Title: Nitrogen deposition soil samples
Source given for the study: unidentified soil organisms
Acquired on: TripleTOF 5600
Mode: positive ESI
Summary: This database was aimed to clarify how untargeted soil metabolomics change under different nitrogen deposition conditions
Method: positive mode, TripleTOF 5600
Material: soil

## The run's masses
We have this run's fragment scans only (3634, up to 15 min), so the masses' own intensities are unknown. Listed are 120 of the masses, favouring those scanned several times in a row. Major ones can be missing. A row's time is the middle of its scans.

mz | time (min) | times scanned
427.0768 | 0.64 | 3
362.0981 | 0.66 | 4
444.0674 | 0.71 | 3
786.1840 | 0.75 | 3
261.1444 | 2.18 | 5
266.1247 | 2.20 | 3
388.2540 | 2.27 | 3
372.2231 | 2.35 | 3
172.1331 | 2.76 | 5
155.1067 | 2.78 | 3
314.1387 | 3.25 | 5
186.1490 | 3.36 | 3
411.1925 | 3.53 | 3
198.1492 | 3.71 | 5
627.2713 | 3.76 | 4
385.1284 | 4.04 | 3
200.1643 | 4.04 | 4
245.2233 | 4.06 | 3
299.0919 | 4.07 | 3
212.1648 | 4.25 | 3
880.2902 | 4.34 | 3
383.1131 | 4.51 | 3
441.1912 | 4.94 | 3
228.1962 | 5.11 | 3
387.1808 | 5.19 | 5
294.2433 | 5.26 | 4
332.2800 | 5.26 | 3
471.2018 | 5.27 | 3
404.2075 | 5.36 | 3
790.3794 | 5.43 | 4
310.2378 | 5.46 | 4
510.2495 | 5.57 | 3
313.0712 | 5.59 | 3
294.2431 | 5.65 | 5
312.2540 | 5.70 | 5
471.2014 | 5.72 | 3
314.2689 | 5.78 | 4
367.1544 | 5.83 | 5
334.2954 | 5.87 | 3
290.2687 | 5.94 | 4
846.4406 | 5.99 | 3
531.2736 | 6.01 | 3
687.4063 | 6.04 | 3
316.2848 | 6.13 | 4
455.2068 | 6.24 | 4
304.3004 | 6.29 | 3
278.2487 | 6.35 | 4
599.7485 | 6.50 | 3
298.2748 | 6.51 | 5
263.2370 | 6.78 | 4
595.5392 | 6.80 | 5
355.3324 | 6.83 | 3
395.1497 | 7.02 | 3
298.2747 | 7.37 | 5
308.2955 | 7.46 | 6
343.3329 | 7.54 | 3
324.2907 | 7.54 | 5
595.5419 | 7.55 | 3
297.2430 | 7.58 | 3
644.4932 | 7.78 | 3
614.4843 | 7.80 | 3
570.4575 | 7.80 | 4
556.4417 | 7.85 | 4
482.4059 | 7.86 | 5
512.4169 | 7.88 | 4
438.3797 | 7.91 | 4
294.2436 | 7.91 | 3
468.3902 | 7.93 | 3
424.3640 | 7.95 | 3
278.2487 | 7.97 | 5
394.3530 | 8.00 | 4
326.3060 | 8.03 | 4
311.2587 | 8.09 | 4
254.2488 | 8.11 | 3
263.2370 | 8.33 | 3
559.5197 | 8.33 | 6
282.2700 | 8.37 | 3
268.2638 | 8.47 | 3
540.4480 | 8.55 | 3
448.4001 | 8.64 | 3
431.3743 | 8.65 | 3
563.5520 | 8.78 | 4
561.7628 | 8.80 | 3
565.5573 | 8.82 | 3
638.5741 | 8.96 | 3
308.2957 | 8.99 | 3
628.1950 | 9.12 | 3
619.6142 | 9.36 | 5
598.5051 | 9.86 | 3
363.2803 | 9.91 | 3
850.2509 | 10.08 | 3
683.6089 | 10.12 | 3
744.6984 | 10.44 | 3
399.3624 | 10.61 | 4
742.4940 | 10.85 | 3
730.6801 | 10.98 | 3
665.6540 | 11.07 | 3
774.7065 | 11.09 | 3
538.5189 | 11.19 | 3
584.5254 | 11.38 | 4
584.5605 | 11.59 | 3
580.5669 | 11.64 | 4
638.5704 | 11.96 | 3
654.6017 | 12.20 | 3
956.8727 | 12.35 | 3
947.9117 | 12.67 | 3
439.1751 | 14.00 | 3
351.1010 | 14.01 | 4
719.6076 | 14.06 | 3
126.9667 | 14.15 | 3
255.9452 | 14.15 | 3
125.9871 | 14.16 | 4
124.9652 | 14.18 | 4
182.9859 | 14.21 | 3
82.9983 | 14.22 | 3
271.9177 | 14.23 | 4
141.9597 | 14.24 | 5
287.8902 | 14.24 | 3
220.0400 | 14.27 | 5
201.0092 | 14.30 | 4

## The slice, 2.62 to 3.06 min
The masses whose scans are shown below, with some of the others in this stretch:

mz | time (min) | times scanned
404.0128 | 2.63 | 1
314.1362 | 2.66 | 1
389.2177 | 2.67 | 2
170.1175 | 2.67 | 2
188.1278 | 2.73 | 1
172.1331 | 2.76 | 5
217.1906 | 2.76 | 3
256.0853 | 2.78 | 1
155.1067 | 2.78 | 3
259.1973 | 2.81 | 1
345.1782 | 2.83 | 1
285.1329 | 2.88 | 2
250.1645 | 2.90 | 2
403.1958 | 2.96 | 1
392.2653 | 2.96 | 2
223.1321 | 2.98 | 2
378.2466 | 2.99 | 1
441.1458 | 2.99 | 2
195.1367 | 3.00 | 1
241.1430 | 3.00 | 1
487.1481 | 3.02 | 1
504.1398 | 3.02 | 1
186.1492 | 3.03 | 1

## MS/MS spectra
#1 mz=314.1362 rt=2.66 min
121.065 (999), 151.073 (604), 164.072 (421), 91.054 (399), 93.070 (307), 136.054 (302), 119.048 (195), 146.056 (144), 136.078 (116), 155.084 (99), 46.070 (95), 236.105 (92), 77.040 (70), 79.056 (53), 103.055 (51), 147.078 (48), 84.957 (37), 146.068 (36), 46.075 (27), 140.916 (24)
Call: Small ions: 103.055 C8H7+, 93.070 C7H9+, 79.056 C6H7+. No confident formula. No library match.

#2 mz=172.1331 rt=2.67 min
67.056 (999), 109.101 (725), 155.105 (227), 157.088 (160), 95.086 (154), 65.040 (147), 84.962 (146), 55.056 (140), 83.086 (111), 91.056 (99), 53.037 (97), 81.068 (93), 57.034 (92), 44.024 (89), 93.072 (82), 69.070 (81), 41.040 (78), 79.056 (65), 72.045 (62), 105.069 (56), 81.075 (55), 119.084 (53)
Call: Composition C9H18NO2+; not identified further.
Peak assignments: 41.040 = C3H5+ | 53.037 = C4H5+ | 57.034 = C3H5O+ | 65.040 = C5H5+ | 67.056 = C5H7+ | 69.070 = C5H9+ | 79.056 = C6H7+ | 83.086 = C6H11+ loss of C3H7NO2 | 91.056 = C7H7+ | 95.086 = C7H11+ loss of C2H7NO2 | 105.069 = C8H9+ | 109.101 = C8H13+ loss of CH5NO2 | 119.084 = C9H11+ loss of 2 H2O + NH3

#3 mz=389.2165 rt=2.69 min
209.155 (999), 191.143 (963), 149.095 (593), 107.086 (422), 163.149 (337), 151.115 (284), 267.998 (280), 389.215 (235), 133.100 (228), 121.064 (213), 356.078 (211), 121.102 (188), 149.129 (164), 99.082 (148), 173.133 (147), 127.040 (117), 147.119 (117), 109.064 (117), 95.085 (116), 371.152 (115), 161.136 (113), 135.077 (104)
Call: Likely formula C19H32O8 ([M+H]+, ion C19H33O8+). Class: Fatty Acyls.
Peak assignments: 95.085 = C7H11+ | 99.082 = C6H11O+ | 107.086 = C8H11+ | 109.064 = C7H9O+ | 121.064 = C8H9O+ | 121.102 = C9H13+ | 127.040 = C6H7O3+ | 133.100 = C10H13+ | 149.095 = C10H13O+ | 163.149 = C12H19+ | 173.133 = C13H17+ | 191.143 = C13H19O+ | 209.155 = C13H21O2+ | 389.215 = precursor

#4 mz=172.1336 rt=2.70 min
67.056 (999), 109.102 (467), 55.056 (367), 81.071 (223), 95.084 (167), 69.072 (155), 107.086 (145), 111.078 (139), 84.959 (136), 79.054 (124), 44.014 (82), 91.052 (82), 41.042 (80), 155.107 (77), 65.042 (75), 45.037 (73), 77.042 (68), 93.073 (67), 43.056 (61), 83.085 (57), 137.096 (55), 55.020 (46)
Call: Composition C9H18NO2+; not identified further. This scan alone may not settle the call. Some main peaks are unassigned, so the spectrum may be mixed.

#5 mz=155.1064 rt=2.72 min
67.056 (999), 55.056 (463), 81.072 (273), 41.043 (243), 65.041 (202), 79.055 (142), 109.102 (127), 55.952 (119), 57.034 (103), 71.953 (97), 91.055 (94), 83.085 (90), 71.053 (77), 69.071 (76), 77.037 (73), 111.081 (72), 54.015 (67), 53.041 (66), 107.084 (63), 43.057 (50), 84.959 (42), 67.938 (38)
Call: Composition C9H15O2+; not identified further. This scan alone may not settle the call. Some main peaks are unassigned, so the spectrum may be mixed.

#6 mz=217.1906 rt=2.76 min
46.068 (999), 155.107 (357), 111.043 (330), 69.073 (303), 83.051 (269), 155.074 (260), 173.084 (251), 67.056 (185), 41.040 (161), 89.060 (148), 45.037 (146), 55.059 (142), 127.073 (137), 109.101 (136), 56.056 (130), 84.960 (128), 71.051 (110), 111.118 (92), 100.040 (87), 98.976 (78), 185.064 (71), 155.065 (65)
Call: Ion formula probably C11H25N2O2+. Some main peaks are unassigned, so the spectrum may be mixed.

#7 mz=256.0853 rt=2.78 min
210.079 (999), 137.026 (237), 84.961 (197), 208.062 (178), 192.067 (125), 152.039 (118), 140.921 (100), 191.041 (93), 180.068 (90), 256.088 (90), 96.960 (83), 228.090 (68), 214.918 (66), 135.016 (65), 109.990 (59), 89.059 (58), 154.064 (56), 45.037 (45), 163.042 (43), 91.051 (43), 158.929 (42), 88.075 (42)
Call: Likely calcium adduct ion: CaC10H18NO4+.

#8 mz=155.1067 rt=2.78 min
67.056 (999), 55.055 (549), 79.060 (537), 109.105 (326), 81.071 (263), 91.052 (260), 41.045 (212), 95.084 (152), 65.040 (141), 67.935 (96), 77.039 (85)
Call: Likely formula C9H14O2 ([M+H]+, ion C9H15O2+).
Peak assignments: 55.055 = C4H7+ | 65.040 = C5H5+ loss of C4H10O2 | 67.056 = C5H7+ loss of C4H8O2 | 77.039 = C6H5+ | 81.071 = C6H9+ loss of C3H6O2 | 95.084 = C7H11+ loss of C2H4O2

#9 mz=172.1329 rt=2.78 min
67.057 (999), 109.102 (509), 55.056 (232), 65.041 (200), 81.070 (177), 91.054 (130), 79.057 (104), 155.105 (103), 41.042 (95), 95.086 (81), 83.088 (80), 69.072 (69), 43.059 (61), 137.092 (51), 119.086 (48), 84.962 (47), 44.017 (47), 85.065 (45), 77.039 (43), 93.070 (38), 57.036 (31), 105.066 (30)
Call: Elutes with scan 8, and together they fit one molecule, C9H14O2, as [M+H]+ there and [M+NH4]+ here. That would make the ion C9H18NO2+.

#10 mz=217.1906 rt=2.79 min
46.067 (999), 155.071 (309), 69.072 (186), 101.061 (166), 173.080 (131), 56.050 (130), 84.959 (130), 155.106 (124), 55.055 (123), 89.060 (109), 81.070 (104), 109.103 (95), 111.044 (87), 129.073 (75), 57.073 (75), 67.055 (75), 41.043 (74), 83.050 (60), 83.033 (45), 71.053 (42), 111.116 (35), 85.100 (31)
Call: Small ions: 101.061 C5H9O2+, 89.060 C4H9O2+, 56.050 C3H6N+, 55.055 C4H7+. No confident formula. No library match.

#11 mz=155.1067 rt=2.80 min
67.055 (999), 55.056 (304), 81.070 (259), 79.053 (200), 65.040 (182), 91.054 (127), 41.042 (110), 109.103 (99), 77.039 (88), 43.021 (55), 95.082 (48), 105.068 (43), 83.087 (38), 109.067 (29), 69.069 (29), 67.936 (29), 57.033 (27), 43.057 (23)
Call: Likely formula C9H14O2 ([M+H]+, ion C9H15O2+).
Peak assignments: 65.040 = C5H5+ loss of C4H10O2 | 67.055 = C5H7+ loss of C4H8O2 | 77.039 = C6H5+ | 79.053 = C6H7+ loss of C3H8O2 | 81.070 = C6H9+ loss of C3H6O2 | 91.054 = C7H7+

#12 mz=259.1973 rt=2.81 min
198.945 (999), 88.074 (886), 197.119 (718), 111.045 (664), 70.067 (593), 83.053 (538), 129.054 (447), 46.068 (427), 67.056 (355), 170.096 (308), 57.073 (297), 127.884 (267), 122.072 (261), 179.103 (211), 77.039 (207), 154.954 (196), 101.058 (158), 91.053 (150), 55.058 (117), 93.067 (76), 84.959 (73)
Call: Small ions: 70.067 C4H8N+. Commonly read as 70.067 (proline immonium), though other structures fit. No confident formula. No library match.

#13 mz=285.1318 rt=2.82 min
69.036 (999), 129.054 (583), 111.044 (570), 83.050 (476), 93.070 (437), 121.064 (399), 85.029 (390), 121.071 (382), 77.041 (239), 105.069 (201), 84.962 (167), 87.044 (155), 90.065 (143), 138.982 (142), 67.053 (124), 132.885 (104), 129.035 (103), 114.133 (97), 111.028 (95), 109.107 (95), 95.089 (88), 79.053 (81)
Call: Ion formula probably C14H21O6+. This scan alone may not settle the call.
Peak assignments: 67.053 = C5H7+ | 79.053 = C6H7+ | 83.050 = C5H7O+ | 85.029 = C4H5O2+ | 87.044 = C4H7O2+ | 93.070 = C7H9+ | 105.069 = C8H9+ | 111.028 = C2H7O5+ | 111.044 = C6H7O2+ | 121.064 = C8H9O+ | 129.035 = C9H5O+ | 129.054 = C6H9O3+

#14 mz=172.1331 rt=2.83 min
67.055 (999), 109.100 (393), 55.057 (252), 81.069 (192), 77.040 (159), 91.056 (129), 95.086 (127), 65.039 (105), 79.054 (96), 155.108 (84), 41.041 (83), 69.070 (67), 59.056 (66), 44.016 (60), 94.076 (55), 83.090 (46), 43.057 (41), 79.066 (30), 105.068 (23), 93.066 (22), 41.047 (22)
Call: Appears at about the same time as scan 8, and together they fit one molecule, C9H14O2, as [M+H]+ there and [M+NH4]+ here. That would make the ion C9H18NO2+.
Peak assignments: 65.039 = C5H5+ | 67.055 = C5H7+ | 69.070 = C5H9+ | 77.040 = C6H5+ | 79.054 = C6H7+ | 81.069 = C6H9+ loss of C3H9NO2 | 95.086 = C7H11+ loss of C2H7NO2 | 109.100 = C8H13+ loss of CH5NO2 | 155.108 = C9H15O2+ loss of NH3

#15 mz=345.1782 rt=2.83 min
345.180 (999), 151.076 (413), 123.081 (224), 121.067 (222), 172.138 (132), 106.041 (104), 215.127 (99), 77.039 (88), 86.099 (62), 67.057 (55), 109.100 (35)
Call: Ion formula probably C19H25N2O4+. This scan alone may not settle the call.
Peak assignments: 77.039 = C6H5+ | 109.100 = C8H13+ | 123.081 = C8H11O+ | 151.076 = C9H11O2+ | 215.127 = C11H19O4+ | 345.180 = precursor

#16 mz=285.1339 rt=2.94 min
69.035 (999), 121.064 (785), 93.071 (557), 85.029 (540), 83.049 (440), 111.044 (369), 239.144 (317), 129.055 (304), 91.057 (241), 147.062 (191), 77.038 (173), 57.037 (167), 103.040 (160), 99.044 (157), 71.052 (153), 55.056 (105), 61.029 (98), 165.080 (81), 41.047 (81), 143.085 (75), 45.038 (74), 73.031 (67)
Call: Likely formula C14H20O6 ([M+H]+, ion C14H21O6+).
Peak assignments: 61.029 = C2H5O2+ | 77.038 = C6H5+ | 83.049 = C5H7O+ | 85.029 = C4H5O2+ | 93.071 = C7H9+ | 99.044 = C5H7O2+ | 103.040 = C4H7O3+ | 111.044 = C6H7O2+ | 121.064 = C8H9O+ | 129.055 = C6H9O3+ | 143.085 = C11H11+
Chance of each structure for C14H20O6 [M+H]+: 0.11 Cc1ccc(C2OCC(O)C(C(O)C(O)CO)O2)cc1 | 0.09 Cc1ccc(C2OC(CO)C(O)C(C(O)CO)O2)cc1 | 0.06 OCC(O)C1OCc2ccccc2COC1C(O)CO | 0.74 other

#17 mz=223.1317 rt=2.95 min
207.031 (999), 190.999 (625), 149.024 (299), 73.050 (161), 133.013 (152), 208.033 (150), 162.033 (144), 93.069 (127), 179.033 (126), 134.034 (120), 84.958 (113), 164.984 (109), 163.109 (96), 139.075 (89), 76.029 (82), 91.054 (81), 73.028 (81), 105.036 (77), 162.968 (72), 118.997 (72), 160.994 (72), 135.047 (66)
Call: Composition C13H19O3+; not identified further. May be an in-source fragment. Some main peaks are unassigned, so the spectrum may be mixed.

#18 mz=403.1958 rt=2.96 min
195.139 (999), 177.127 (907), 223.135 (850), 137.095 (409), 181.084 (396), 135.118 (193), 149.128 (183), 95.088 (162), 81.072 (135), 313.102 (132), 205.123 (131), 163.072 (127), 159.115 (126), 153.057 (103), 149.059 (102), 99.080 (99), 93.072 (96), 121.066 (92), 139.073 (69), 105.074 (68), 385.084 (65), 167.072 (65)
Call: Likely formula C19H30O9 ([M+H]+, ion C19H31O9+). Class: Fatty Acyls.
Peak assignments: 81.072 = C6H9+ | 99.080 = C6H11O+ | 121.066 = C8H9O+ | 135.118 = C10H15+ | 137.095 = C9H13O+ | 149.059 = C9H9O2+ | 167.072 = C9H11O3+ | 177.127 = C12H17O+ | 195.139 = C12H19O2+ | 205.123 = C13H17O2+ | 223.135 = C13H19O3+

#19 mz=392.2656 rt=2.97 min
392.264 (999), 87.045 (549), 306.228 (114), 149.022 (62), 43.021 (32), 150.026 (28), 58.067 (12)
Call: Small ions: 87.045 C4H7O2+. No confident formula. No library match.

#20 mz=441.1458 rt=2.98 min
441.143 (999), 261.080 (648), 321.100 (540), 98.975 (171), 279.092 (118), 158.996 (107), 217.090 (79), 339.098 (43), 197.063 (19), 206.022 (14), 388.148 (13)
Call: Precursor loses C6H10O5 to 279.092, C6H12O6 to 261.080. Formula candidates: C18H25N4O7S+ 0.09. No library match.

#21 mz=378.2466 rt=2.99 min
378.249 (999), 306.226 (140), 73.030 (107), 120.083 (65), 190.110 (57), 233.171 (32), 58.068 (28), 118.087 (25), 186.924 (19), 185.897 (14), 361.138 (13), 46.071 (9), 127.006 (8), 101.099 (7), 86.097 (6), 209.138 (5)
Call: Ion formula probably C18H36NO7+. This scan alone may not settle the call.
Peak assignments: 73.030 = C3H5O2+ | 86.097 = C5H12N+ | 118.087 = C5H12NO2+ | 120.083 = C8H10N+ | 306.226 = C15H32NO5+ loss of C3H4O2 | 378.249 = precursor

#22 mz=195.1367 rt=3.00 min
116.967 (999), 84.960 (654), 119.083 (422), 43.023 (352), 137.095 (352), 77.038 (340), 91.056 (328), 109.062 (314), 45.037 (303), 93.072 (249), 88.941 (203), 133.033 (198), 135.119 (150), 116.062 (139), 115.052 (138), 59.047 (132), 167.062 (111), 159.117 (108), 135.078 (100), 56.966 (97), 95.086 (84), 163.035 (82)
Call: Precursor loses 2 H2O to 159.117. No confident formula. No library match.

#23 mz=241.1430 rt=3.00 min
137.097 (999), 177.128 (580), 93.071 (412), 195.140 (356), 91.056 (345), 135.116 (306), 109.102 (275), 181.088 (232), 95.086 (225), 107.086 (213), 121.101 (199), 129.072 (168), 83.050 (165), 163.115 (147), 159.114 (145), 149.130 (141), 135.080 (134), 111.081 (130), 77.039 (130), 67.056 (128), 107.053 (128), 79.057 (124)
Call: Likely formula C13H20O4 ([M+H]+, ion C13H21O4+).
Peak assignments: 67.056 = C5H7+ | 77.039 = C6H5+ | 83.050 = C5H7O+ | 93.071 = C7H9+ | 95.086 = C7H11+ | 107.086 = C8H11+ | 109.102 = C8H13+ | 111.081 = C7H11O+ | 121.101 = C9H13+ | 129.072 = C10H9+ | 135.080 = C9H11O+ | 135.116 = C10H15+ | 137.097 = C9H13O+ | 177.128 = C12H17O+ loss of CH2O2 + H2O | 181.088 = C10H13O3+ loss of C3H8O

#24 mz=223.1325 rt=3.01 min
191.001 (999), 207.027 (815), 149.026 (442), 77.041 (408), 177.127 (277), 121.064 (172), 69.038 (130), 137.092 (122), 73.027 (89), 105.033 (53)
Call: Composition C13H19O3+; not identified further. May be an in-source fragment. Some main peaks are unassigned, so the spectrum may be mixed.

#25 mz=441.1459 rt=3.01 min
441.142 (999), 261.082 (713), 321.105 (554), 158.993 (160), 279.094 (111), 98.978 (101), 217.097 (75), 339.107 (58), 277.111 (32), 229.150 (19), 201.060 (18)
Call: Precursor loses C6H10O5 to 279.094, C6H12O6 to 261.082. No confident formula. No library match.

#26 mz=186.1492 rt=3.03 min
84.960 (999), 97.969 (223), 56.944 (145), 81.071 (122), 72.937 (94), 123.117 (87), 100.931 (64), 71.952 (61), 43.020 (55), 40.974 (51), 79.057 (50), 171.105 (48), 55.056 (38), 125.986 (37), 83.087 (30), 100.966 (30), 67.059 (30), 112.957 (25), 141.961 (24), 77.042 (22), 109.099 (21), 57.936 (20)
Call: Small ions: 123.117 C9H15+, 81.071 C6H9+. No confident formula. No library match.

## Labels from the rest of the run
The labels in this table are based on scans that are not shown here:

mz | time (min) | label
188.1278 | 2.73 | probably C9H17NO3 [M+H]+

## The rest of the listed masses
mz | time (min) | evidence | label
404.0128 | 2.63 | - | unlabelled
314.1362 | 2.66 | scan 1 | unlabelled
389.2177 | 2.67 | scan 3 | probably C19H32O8 [M+H]+
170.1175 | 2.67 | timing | probably [M+H-H2O]+ of the molecule that gives 188.1278 (C9H17NO3)
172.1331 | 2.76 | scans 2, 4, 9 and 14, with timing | probably [M+NH4]+ of the molecule that gives 155.1067 (C9H14O2)
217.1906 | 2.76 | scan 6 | tentatively C11H25N2O2+ (the spectrum may be mixed)
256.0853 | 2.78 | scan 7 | probably a calcium adduct ion
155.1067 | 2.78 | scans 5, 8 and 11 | probably C9H14O2 [M+H]+
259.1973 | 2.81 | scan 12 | unlabelled
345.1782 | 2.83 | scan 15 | tentatively C19H25N2O4+
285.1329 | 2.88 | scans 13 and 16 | probably C14H20O6 [M+H]+
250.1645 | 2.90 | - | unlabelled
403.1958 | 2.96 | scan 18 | probably C19H30O9 [M+H]+
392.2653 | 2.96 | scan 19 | unlabelled
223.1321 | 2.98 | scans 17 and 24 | probably C13H19O3+ (the spectrum may be mixed)
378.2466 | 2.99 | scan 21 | tentatively C18H36NO7+
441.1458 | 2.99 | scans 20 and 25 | unlabelled
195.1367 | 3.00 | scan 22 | unlabelled
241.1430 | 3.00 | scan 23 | probably C13H20O4 [M+H]+
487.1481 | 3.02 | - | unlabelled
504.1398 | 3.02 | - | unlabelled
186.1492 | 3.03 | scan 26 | unlabelled

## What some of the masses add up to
- At 2.73 min, 2 masses probably come from one molecule, C9H17NO3: 188.1278 [M+H]+ and 170.1175 [M+H-H2O]+.
- At 2.78 min, 2 masses probably come from one molecule, C9H14O2: 155.1067 [M+H]+ and 172.1331 [M+NH4]+.